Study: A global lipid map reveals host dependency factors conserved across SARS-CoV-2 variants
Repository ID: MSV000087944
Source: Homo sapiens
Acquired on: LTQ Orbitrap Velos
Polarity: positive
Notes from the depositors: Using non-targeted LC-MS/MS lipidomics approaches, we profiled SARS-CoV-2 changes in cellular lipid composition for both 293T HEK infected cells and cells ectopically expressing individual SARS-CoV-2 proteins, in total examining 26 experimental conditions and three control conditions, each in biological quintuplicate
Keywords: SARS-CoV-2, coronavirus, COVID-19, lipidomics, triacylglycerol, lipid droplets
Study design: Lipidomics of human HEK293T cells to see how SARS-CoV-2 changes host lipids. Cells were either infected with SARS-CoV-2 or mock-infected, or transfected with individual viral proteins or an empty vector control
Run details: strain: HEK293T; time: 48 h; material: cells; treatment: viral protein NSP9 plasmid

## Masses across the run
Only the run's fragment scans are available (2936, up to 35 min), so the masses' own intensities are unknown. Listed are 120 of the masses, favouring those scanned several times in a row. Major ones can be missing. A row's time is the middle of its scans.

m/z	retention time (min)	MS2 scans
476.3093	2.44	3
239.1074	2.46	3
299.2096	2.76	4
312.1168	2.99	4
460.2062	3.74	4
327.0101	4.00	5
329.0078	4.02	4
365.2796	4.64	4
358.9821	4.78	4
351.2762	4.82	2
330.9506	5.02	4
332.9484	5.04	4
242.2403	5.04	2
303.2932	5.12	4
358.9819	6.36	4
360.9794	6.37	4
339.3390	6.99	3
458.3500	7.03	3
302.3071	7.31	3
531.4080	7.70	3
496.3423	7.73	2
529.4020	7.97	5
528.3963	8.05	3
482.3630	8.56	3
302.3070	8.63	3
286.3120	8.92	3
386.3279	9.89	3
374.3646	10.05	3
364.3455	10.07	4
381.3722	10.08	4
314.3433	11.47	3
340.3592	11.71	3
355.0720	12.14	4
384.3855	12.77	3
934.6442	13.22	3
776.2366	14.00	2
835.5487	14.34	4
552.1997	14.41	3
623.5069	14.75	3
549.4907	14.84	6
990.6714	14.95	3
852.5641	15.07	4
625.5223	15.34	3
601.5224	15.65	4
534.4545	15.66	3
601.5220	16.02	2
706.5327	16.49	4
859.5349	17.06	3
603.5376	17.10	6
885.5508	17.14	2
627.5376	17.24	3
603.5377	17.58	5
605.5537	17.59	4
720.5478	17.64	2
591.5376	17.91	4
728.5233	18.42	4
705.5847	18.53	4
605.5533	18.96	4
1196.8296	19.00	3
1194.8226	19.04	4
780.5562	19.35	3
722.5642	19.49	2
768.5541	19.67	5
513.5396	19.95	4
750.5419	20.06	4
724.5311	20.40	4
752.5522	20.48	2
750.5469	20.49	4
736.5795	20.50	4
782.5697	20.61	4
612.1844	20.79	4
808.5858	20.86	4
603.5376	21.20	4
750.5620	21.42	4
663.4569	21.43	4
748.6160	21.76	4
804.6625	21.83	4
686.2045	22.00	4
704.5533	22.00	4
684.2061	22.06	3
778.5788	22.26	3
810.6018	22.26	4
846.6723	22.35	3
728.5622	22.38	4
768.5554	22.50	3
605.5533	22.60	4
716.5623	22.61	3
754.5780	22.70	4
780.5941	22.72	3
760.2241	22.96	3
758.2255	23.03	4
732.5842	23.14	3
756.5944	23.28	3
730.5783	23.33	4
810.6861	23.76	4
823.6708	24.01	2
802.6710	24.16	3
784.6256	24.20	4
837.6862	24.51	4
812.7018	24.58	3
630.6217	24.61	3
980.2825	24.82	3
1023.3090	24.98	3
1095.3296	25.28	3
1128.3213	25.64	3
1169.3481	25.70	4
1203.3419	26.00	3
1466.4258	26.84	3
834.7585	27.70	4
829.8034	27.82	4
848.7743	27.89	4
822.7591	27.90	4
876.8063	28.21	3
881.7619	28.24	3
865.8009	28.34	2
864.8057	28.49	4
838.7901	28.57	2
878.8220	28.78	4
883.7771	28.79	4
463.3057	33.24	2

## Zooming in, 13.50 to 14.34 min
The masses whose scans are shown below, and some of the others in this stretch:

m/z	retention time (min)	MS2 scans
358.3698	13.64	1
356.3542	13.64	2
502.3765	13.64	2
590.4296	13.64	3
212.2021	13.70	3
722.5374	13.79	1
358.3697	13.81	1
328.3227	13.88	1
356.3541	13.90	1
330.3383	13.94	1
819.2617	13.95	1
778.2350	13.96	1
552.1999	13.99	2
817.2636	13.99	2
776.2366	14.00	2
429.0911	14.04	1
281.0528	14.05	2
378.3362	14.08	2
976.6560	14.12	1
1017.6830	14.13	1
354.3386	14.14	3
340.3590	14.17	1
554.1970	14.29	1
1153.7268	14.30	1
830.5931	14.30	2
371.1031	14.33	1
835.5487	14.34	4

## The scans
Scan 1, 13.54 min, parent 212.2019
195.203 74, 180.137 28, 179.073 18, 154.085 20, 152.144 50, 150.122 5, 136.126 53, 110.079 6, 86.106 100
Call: C13H26NO+; most likely C13H25NO as [M+H]+. No structure assigned. Much of the strong signal is not assigned to this ion.

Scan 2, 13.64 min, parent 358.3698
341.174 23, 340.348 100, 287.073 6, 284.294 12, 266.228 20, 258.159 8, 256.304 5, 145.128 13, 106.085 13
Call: Tentative composition C22H48NO2+. A better scan would help confirm this.

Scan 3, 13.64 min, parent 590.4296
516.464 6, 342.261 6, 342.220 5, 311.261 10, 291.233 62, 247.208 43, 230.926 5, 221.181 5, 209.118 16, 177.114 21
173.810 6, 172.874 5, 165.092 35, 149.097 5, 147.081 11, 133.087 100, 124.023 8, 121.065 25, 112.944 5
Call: [M+NH4]+ of C31H56O9; a weak lead is CCCCCCCCCc1ccc(OCCOCCOCCOCCOCCOCCOCCOCCO)cc1 or something close to it.
Fragment ions:
- 121.065 = C8H9O+
- 147.081 = C10H11O+
- 149.097 = C10H13O+
- 165.092 = C10H13O2+
- 209.118 = C12H17O3+
- 247.208 = C17H27O+
- 291.233 = C19H31O2+
Ranked candidates for C31H56O9 [M+NH4]+:
- CCCCCCCCCc1ccc(OCCOCCOCCOCCOCCOCCOCCOCCO)cc1 (0.34)
- CCC(C)CCC(CC)c1ccc(OCCOCCOCCOCCOCCOCCOCCOCCO)cc1 (0.04)
- CCCCCCC(C)(C)c1ccc(OCCOCCOCCOCCOCCOCCOCCOCCO)cc1 (0.04)
- CCCCC(CCCC)c1ccc(OCCOCCOCCOCCOCCOCCOCCOCCO)cc1 (0.03)
- other (0.55)

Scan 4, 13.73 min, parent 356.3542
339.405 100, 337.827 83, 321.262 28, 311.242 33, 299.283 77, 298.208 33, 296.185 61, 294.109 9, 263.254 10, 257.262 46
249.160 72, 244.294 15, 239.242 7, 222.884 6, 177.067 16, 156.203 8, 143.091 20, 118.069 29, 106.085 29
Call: The ion is C22H46NO2+.

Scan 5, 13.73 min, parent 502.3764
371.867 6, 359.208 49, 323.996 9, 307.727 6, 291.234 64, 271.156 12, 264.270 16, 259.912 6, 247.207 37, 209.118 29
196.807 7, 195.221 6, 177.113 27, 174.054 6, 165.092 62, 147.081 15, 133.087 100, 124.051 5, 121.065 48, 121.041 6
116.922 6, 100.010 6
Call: [M+NH4]+ of C27H48O7; a weak lead is CCCCCCCCCc1ccc(OCCOCCOCCOCCOCCOCCO)cc1 or something close to it. Likely class: Benzene and substituted derivatives.
Fragment ions:
- 121.065 = C8H9O+
- 147.081 = C10H11O+
- 165.092 = C10H13O2+
- 209.118 = C12H17O3+
- 247.207 = C17H27O+
- 264.270 = C18H34N+
- 271.156 = C14H23O5+
- 359.208 = C18H31O7+
Ranked candidates for C27H48O7 [M+NH4]+:
- CCCCCCCCCc1ccc(OCCOCCOCCOCCOCCOCCO)cc1 (0.37)
- CCCCCCC(C)(C)c1ccc(OCCOCCOCCOCCOCCOCCO)cc1 (0.29)
- CCC(C)CCC(CC)c1ccc(OCCOCCOCCOCCOCCOCCO)cc1 (0.04)
- other (0.30)

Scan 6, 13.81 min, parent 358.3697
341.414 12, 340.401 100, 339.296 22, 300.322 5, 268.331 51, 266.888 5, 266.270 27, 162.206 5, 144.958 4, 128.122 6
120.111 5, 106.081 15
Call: Tentative composition C22H48NO2+.

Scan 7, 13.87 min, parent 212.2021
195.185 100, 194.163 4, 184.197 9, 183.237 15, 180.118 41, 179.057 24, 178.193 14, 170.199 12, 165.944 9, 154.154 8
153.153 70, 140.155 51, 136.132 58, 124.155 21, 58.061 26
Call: Tentative composition C13H26NO+. Much of the strong signal is not assigned to this ion.

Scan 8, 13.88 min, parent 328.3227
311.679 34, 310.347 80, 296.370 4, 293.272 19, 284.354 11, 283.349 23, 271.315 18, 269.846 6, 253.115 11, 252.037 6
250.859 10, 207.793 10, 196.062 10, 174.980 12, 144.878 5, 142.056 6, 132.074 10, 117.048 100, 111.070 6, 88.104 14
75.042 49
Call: Tentative composition C20H42NO2+. Much of the strong signal is not assigned to this ion.

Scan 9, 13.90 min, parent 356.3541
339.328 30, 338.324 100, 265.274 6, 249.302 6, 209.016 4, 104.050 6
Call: The ion is C22H46NO2+. Much of the strong signal is not assigned to this ion.

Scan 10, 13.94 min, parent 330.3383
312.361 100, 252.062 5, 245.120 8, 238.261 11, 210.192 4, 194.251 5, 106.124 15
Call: Tentative composition C20H44NO2+. Much of the strong signal is not assigned to this ion.

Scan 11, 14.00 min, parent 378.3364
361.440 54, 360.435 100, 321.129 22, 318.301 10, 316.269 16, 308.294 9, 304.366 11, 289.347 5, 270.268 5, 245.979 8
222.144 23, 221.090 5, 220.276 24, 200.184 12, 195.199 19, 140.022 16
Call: The ion is C22H45NNaO2+. Another ion of the same compound would help confirm this. Much of the strong signal is not assigned to this ion.

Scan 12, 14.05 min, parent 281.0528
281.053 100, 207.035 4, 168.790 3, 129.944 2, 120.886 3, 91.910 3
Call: Reads as inorganic or metal-containing ion.

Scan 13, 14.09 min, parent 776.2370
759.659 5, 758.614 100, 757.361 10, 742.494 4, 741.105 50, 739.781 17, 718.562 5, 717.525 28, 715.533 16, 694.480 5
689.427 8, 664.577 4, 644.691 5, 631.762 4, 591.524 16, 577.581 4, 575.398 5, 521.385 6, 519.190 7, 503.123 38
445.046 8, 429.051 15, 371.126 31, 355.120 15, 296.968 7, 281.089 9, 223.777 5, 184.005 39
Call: Reads as siloxane background ion. A better scan would help confirm this.

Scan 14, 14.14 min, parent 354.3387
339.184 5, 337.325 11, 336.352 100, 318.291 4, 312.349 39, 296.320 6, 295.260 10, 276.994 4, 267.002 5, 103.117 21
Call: Tentative composition C22H44NO2+. A better scan would help confirm this. Much of the strong signal is not assigned to this ion.

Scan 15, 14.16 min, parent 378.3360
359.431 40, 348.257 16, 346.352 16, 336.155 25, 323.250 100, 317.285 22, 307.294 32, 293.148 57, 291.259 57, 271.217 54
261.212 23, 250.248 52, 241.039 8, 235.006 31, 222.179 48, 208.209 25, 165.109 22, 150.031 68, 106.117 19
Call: Tentative composition C22H45NNaO2+. Another ion of the same compound would help confirm this. Much of the strong signal is not assigned to this ion.

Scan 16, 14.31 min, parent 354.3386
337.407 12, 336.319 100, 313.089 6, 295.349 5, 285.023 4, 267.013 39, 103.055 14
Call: Tentative composition C22H44NO2+. Much of the strong signal is not assigned to this ion.

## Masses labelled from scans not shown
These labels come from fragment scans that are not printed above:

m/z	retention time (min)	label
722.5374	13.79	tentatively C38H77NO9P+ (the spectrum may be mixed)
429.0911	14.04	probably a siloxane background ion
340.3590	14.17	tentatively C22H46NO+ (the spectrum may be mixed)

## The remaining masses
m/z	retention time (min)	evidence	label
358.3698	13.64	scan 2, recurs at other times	tentatively C22H48NO2+ (perhaps background, or a peak's tail)
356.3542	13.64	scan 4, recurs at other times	probably C22H46NO2+ (perhaps background, or a peak's tail)
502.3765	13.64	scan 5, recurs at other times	tentatively CCCCCCCCCc1ccc(OCCOCCOCCOCCOCCOCCO)cc1 or an isomer, C27H48O7 [M+NH4]+, usually a lab contaminant (perhaps background, or a peak's tail)
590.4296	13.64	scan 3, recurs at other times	tentatively CCCCCCCCCc1ccc(OCCOCCOCCOCCOCCOCCOCCOCCO)cc1 or an isomer, C31H56O9 [M+NH4]+, usually a lab contaminant (perhaps background, or a peak's tail)
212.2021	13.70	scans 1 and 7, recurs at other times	probably C13H25NO [M+H]+ (the spectrum may be mixed) (perhaps background, or a peak's tail)
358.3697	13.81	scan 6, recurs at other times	tentatively C22H48NO2+ (perhaps background, or a peak's tail)
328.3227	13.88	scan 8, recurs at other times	tentatively C20H42NO2+ (the spectrum may be mixed) (perhaps background, or a peak's tail)
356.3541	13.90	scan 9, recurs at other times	probably C22H46NO2+ (the spectrum may be mixed) (perhaps background, or a peak's tail)
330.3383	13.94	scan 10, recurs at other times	tentatively C20H44NO2+ (the spectrum may be mixed) (perhaps background, or a peak's tail)
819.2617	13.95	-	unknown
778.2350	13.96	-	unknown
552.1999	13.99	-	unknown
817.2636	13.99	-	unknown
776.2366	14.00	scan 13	probably a siloxane background ion
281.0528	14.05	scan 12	probably an inorganic or metal-containing ion
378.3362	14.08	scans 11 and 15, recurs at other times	probably C22H45NNaO2+ (the spectrum may be mixed) (perhaps background, or a peak's tail)
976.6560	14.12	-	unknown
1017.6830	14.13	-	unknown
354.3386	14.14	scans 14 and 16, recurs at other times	tentatively C22H44NO2+ (the spectrum may be mixed) (perhaps background, or a peak's tail)
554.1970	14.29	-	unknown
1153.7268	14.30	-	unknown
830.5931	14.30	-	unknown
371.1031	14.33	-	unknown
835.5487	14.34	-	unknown